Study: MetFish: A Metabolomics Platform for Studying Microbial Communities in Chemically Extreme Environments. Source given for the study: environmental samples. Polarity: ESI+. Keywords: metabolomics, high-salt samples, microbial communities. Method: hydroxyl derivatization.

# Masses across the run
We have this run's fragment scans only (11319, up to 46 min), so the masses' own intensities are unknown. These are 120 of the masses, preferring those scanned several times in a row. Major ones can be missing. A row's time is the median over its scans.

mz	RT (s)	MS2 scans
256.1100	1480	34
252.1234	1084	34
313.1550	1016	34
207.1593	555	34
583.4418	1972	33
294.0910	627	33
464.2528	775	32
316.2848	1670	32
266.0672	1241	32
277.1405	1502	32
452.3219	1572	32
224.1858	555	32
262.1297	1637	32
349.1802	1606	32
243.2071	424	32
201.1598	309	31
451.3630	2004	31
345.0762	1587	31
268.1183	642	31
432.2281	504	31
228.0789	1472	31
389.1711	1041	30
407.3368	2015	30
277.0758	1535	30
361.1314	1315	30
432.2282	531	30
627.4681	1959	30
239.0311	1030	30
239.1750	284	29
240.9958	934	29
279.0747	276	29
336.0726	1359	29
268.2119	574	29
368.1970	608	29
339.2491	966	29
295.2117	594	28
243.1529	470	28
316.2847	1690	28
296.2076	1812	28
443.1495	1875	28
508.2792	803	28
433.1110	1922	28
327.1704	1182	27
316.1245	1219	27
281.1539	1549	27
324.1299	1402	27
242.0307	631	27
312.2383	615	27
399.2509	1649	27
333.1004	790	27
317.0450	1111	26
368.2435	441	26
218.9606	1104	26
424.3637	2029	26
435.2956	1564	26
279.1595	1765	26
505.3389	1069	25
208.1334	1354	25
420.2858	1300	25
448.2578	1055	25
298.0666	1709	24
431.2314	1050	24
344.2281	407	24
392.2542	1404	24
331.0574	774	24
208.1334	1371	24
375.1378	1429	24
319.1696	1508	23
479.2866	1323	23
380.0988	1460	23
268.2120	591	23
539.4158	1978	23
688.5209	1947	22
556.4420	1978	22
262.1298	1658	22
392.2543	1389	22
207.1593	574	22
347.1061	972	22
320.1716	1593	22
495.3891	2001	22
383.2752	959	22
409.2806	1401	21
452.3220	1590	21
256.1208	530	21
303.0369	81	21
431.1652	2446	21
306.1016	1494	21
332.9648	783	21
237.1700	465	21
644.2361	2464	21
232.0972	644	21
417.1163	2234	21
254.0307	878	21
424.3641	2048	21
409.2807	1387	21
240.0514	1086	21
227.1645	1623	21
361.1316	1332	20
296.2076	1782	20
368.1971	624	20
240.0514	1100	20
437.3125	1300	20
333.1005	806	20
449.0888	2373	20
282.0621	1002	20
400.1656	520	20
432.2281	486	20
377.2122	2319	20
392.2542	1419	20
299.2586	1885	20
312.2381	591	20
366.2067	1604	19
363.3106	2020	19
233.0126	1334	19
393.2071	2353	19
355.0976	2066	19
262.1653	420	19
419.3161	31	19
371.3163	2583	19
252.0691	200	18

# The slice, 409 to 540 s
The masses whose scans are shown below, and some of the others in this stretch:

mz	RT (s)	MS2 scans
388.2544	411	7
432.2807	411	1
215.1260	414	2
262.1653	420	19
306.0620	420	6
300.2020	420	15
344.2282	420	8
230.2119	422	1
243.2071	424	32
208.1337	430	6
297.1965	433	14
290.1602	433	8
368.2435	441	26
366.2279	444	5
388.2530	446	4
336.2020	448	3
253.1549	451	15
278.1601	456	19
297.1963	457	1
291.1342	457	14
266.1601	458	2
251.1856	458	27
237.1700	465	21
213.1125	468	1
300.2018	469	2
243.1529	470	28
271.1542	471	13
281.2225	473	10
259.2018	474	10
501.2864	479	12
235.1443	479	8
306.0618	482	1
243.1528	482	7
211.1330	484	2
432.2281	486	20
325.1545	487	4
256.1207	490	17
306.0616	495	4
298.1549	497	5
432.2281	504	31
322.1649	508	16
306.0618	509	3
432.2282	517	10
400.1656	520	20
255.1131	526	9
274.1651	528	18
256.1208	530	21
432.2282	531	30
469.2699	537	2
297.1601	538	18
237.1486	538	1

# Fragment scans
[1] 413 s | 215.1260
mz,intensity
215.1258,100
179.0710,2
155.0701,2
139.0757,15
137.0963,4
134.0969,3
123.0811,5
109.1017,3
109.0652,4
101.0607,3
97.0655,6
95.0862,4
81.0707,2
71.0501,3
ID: Low-mass fragments fit 134.0969 C9H12N+. No formula scored well. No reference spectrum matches.

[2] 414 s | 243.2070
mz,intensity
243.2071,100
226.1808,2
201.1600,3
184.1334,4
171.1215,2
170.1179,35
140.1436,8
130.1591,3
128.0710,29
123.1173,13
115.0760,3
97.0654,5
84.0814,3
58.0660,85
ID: Tentative composition C13H27N2O2+. (p = 0.69).
Chance of each structure for C13H26N2O2 [M+H]+:
propan-2-yl N-(2,2,6,6-tetramethylpiperidin-4-yl)carbamate, CC(C)OC(=O)NC1CC(C)(C)NC(C)(C)C1 0.25
CCCOC(=O)NC1CC(C)(C)NC(C)(C)C1 (in silico) 0.03
not listed 0.72

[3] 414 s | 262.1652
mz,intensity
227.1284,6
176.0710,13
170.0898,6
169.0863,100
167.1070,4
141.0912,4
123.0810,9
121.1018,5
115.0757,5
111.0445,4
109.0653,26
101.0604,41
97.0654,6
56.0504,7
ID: Fragment formulas: 169.0863 C9H13O3+, 123.0810 C8H11O+, 109.0653 C7H9O+, 101.0604 C5H9O2+. Likely formula C12H20O5 ([M+NH4]+, ion C12H24NO5+). (p = 0.96)

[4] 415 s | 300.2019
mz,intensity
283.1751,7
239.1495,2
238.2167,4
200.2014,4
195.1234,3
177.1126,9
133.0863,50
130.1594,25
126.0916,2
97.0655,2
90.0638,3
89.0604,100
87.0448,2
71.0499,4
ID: Fragment formulas: 133.0863 C6H13O3+, 89.0604 C4H9O2+, 71.0499 C4H7O+. Ion formula C12H30NO7+; adduct and structure open. (p = 1.00)

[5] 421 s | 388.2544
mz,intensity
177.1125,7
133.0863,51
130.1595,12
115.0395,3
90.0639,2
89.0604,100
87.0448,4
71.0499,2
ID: Assigned product ions: 133.0863 C6H13O3+, 89.0604 C4H9O2+. C16H34O9, seen as [M+NH4]+; assigned to Octaethylene glycol, OCCOCCOCCOCCOCCOCCOCCOCCO. (p = 0.91). Likely class: Organooxygen compounds.
Chance of each structure for C16H34O9 [M+NH4]+:
Octaethylene glycol, OCCOCCOCCOCCOCCOCCOCCOCCO 0.91
not listed 0.09

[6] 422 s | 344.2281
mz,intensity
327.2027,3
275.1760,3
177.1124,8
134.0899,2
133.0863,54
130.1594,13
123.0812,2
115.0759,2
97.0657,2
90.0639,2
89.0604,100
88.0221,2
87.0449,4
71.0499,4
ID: Peaks explained: 177.1124 C8H17O4+, 133.0863 C6H13O3+, 89.0604 C4H9O2+. C14H30O8, seen as [M+NH4]+; assigned to heptaethylene glycol, OCCOCCOCCOCCOCCOCCOCCO. (p = 0.93).
Chance of each structure for C14H30O8 [M+NH4]+:
heptaethylene glycol, OCCOCCOCCOCCOCCOCCOCCO 0.93
not listed 0.07

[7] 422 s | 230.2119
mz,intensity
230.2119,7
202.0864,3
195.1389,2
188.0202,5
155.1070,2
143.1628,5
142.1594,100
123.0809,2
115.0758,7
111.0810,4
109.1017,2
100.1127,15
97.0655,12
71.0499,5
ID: Likely formula C13H27NO2 ([M+H]+, ion C13H28NO2+). (p = 0.95).
Chance of each structure for C13H27NO2 [M+H]+:
ethyl 3-(dibutylamino)propanoate, CCCCN(CCCC)CCC(=O)OCC 0.11
methyl 3-(dibutylamino)-2-methylpropanoate, CCCCN(CCCC)CC(C)C(=O)OC 0.07
not listed 0.82

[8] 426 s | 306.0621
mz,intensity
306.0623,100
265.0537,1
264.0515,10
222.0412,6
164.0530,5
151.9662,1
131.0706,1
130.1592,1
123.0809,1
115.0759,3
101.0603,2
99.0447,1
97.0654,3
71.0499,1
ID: Tentative composition C15H16NO2S2+. (p = 0.57).
Chance of each structure for C15H15NO2S2 [M+H]+:
CC(=O)C(C(C)=O)=C1SC=C(N(C)c2ccccc2)S1 (in silico) 0.17
not listed 0.83

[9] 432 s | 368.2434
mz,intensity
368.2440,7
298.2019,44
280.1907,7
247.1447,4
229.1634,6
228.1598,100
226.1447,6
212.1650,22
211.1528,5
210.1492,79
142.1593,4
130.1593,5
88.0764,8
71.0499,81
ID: Likely formula C20H33NO5 ([M+H]+, ion C20H34NO5+). (p = 0.76)

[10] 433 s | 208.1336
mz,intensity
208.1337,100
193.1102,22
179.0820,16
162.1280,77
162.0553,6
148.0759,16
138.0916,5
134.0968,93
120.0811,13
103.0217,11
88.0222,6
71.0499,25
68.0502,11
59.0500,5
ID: Ion formula C12H18NO2+; adduct and structure open. (p = 1.00)

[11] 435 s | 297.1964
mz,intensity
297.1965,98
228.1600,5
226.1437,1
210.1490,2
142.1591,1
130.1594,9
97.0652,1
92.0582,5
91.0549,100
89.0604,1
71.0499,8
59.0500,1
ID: Ion formula C19H25N2O+; adduct and structure open. (p = 0.99)

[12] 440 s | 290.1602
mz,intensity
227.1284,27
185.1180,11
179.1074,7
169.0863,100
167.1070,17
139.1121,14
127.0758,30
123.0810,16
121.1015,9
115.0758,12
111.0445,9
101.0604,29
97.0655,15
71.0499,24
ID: Ion formula C13H24NO6+; adduct and structure open. (p = 0.99)

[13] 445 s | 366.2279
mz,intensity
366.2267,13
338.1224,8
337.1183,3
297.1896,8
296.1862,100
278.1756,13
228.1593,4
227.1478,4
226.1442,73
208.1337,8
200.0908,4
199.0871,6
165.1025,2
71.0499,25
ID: Tentative composition C20H32NO5+. (p = 0.66)

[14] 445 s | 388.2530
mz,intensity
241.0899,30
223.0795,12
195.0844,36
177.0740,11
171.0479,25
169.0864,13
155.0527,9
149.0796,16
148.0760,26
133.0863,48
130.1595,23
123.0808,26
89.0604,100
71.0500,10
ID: Tentative composition C16H38NO9+. This scan alone may not settle the call. (p = 0.81)

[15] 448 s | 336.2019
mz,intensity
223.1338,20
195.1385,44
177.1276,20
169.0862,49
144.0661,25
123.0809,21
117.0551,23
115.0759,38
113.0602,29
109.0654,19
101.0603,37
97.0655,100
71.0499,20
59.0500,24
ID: Fragment formulas: 195.1385 C12H19O2+, 169.0862 C9H13O3+, 115.0759 C6H11O2+, 97.0655 C6H9O+. Ion formula C15H30NO7+; adduct and structure open. (p = 0.95)

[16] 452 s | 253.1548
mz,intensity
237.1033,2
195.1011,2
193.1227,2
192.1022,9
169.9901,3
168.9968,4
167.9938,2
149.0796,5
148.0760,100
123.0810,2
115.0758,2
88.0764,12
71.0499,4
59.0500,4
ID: Peaks explained: 192.1022 C11H14NO2+, 148.0760 C9H10NO+, 88.0764 C4H10NO+. Likely formula C13H20N2O3 ([M+H]+, ion C13H21N2O3+). (p = 0.99). Likely class: Benzene and substituted derivatives.
Chance of each structure for C13H20N2O3 [M+H]+:
4-(dimethylamino)-N,N-bis(2-hydroxyethyl)benzamide, CN(C)c1ccc(C(=O)N(CCO)CCO)cc1 0.18
4-(ethylamino)-N,N-bis(2-hydroxyethyl)benzamide, CCNc1ccc(C(=O)N(CCO)CCO)cc1 0.03
not listed 0.79

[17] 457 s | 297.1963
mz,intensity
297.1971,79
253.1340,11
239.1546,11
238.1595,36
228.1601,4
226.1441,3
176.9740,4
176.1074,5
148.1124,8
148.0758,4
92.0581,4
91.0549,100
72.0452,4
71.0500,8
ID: Likely formula C19H24N2O ([M+H]+, ion C19H25N2O+). (p = 0.88)

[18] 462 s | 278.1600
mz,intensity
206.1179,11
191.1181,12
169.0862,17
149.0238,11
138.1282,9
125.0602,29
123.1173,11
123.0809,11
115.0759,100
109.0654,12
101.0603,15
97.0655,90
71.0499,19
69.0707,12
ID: Fragment formulas: 169.0862 C9H13O3+, 125.0602 C7H9O2+, 115.0759 C6H11O2+, 101.0603 C5H9O2+, 97.0655 C6H9O+, 71.0499 C4H7O+. Likely formula C12H20O6 ([M+NH4]+, ion C12H24NO6+). (p = 0.96)

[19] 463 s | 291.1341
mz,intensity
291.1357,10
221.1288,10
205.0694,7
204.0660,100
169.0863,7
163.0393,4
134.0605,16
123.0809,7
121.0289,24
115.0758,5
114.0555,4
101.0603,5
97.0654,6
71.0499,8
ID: Likely formula C15H18N2O4 ([M+H]+, ion C15H19N2O4+). (p = 0.98)

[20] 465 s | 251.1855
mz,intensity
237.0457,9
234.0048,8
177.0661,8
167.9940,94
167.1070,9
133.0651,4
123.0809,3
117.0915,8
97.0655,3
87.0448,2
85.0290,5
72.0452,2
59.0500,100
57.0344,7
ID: Assigned ions: 167.1070 C10H15O2+, 59.0500 C3H7O+. Likely formula C12H26O5 ([M+H]+, ion C12H27O5+). (p = 0.86).
Chance of each structure for C12H26O5 [M+H]+:
Tetrapropylene glycol, CC(O)COC(C)COC(C)COC(C)CO 0.49
CC(O)COCC(C)OC(C)COCC(C)O 0.06
CC(O)COC(C)COCC(C)OCC(C)O 0.04
not listed 0.41

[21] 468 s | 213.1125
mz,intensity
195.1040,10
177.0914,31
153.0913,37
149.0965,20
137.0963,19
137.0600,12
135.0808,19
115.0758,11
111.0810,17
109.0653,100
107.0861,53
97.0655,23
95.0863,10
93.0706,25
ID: Peaks explained: 177.0914 C11H13O2+, 153.0913 C9H13O2+, 109.0653 C7H9O+, 107.0861 C8H11+, 97.0655 C6H9O+, 93.0706 C7H9+. Likely formula C11H16O4 ([M+H]+, ion C11H17O4+). (p = 0.86)

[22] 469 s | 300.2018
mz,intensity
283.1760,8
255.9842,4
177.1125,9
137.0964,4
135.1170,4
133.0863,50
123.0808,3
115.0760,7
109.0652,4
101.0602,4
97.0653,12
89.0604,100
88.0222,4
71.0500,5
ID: [M+NH4]+ of C12H26O7, probably Hexaethylene glycol, OCCOCCOCCOCCOCCOCCO. (p = 0.87). Likely class: Organooxygen compounds.
Chance of each structure for C12H26O7 [M+NH4]+:
Hexaethylene glycol, OCCOCCOCCOCCOCCOCCO 0.87
not listed 0.13

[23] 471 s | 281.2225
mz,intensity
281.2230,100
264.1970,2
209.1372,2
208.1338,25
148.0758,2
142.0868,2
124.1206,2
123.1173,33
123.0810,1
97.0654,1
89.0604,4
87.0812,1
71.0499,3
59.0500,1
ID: Assigned product ions: 208.1338 C12H18NO2+, 123.1173 C9H15+. Ion formula C16H29N2O2+; adduct and structure open. (p = 1.00).
Chance of each structure for C16H28N2O2 [M+H]+:
CC(C)C1CC(=O)N(C2CC(C)(C)NC(C)(C)C2)C1=O 0.14
CCCC1CC(=O)N(C2CC(C)(C)NC(C)(C)C2)C1=O 0.08
not listed 0.78

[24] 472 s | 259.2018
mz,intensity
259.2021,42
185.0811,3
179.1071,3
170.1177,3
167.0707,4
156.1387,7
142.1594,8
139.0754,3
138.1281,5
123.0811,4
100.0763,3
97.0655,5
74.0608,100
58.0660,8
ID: Likely formula C13H26N2O3 ([M+H]+, ion C13H27N2O3+). (p = 0.75)

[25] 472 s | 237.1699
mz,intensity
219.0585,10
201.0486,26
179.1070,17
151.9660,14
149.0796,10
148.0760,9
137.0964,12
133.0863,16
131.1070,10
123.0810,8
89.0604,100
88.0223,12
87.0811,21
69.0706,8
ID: [M+H]+ of C11H24O5; best candidate, uncertain: 2-[2-[2-(2-propoxyethoxy)ethoxy]ethoxy]ethanol, CCCOCCOCCOCCOCCO. (p = 0.64). Likely class: Organooxygen compounds.
Chance of each structure for C11H24O5 [M+H]+:
2-[2-[2-(2-propoxyethoxy)ethoxy]ethoxy]ethanol, CCCOCCOCCOCCOCCO 0.64
not listed 0.36

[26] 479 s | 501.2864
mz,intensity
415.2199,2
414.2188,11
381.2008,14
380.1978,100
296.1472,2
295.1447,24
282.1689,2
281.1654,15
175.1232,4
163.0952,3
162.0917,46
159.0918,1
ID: Likely formula C30H36N4O3 ([M+H]+, ion C30H37N4O3+). (p = 0.70)

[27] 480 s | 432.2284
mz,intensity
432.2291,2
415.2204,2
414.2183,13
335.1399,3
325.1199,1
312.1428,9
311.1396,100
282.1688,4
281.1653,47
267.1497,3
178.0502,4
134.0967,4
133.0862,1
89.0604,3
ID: Tentative composition C26H30N3O3+. (p = 0.65)

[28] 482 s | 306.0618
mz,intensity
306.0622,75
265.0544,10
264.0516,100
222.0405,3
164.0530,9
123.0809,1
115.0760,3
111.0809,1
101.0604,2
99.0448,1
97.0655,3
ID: Neutral losses: C2H2O to 264.0516. Ranked ion formulas (unconfirmed): C14H12NO7+ 0.66. Top candidate: [M+H]+ of C14H11NO7. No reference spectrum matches.

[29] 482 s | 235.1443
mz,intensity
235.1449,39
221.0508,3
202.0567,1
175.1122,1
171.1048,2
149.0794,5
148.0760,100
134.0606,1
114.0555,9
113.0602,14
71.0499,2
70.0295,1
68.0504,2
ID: Likely formula C13H18N2O2 ([M+H]+, ion C13H19N2O2+). (p = 0.99).
Chance of each structure for C13H18N2O2 [M+H]+:
[4-(dimethylamino)phenyl]-morpholin-4-ylmethanone, CN(C)c1ccc(C(=O)N2CCOCC2)cc1 0.18
[3-(dimethylamino)phenyl]-morpholin-4-ylmethanone, CN(C)c1cccc(C(=O)N2CCOCC2)c1 0.05
not listed 0.77

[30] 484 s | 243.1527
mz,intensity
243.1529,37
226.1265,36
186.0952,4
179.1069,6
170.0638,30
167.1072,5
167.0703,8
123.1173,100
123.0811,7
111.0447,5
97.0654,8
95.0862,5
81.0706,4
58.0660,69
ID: Assigned ions: 226.1265 C12H20NOS+, 123.1173 C9H15+, 58.0660 C3H8N+. Likely formula C12H22N2OS ([M+H]+, ion C12H23N2OS+). (p = 0.88)

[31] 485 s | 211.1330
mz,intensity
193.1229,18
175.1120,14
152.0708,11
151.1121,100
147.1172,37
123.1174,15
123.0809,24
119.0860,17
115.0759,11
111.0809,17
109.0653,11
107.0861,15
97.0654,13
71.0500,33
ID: Likely formula C12H18O3 ([M+H]+, ion C12H19O3+). (p = 0.89)

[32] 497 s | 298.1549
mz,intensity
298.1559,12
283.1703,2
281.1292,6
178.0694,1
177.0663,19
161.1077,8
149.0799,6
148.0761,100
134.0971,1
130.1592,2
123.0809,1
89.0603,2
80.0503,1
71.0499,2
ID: Ion formula C17H20N3O2+; adduct and structure open. (p = 0.98)

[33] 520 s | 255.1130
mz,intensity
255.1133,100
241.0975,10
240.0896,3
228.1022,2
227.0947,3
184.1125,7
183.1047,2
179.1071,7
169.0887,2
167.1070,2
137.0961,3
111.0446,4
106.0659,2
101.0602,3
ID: Tentative composition C15H15N2O2+. (p = 0.85).
Chance of each structure for C15H14N2O2 [M+H]+:
CN(c1ccc(C=N)cc1)c1ccc(C(=O)O)cc1 (in silico) 0.12
not listed 0.88

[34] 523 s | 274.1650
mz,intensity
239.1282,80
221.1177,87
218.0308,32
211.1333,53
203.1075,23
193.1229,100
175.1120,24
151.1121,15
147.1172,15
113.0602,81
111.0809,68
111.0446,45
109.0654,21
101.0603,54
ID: Ion formula C13H24NO5+; adduct and structure open. (p = 1.00)

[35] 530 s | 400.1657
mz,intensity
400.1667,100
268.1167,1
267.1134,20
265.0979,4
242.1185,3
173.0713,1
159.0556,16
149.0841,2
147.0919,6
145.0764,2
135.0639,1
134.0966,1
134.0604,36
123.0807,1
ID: Likely formula C24H21N3O3 ([M+H]+, ion C24H22N3O3+). (p = 0.94)

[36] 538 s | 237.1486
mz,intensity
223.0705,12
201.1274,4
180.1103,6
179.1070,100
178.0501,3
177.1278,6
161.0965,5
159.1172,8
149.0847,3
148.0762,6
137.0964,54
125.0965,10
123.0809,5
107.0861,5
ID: Ion formula C14H21O3+; adduct and structure open. (p = 1.00)

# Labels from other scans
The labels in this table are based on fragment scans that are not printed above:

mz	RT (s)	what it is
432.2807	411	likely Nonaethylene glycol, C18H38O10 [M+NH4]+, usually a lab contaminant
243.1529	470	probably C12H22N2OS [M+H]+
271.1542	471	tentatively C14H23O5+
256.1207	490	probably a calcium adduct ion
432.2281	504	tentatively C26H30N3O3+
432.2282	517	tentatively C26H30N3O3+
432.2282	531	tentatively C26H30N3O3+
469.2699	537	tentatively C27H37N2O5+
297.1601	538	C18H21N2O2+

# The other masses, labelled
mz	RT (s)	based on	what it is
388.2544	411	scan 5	Octaethylene glycol, C16H34O9 [M+NH4]+, usually a lab contaminant
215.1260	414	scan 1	unassigned
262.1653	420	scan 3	probably C12H20O5 [M+NH4]+
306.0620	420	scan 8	tentatively C15H16NO2S2+
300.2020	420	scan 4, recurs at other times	C12H30NO7+ (perhaps background, or a peak's tail)
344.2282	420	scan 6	heptaethylene glycol, C14H30O8 [M+NH4]+, usually a lab contaminant
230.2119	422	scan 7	probably C13H27NO2 [M+H]+
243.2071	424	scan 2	tentatively C13H27N2O2+
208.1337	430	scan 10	C12H18NO2+
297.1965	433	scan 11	C19H25N2O+
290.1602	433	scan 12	C13H24NO6+
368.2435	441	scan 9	probably C20H33NO5 [M+H]+
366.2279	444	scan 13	tentatively C20H32NO5+
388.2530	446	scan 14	tentatively C16H38NO9+
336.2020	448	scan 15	C15H30NO7+
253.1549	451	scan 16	probably C13H20N2O3 [M+H]+
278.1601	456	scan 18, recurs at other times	probably C12H20O6 [M+NH4]+ (perhaps background, or a peak's tail)
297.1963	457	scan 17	probably C19H24N2O [M+H]+
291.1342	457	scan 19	probably C15H18N2O4 [M+H]+
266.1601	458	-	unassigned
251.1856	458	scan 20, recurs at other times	probably C12H26O5 [M+H]+ (perhaps background, or a peak's tail)
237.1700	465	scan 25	tentatively 2-[2-[2-(2-propoxyethoxy)ethoxy]ethoxy]ethanol, C11H24O5 [M+H]+, usually a lab contaminant
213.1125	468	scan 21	probably C11H16O4 [M+H]+
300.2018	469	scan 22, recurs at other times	likely Hexaethylene glycol, C12H26O7 [M+NH4]+, usually a lab contaminant (perhaps background, or a peak's tail)
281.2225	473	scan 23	C16H29N2O2+
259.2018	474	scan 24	probably C13H26N2O3 [M+H]+
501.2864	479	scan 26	probably C30H36N4O3 [M+H]+
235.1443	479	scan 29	probably C13H18N2O2 [M+H]+
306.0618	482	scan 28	unassigned
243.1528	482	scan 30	probably C12H22N2OS [M+H]+
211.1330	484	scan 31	probably C12H18O3 [M+H]+
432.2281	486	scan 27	tentatively C26H30N3O3+
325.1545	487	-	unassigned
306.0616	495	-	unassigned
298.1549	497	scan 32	C17H20N3O2+
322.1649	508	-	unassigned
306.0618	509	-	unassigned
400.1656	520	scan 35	probably C24H21N3O3 [M+H]+
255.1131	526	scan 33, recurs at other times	tentatively C15H15N2O2+ (perhaps background, or a peak's tail)
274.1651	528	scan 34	C13H24NO5+
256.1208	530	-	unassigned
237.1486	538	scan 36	C14H21O3+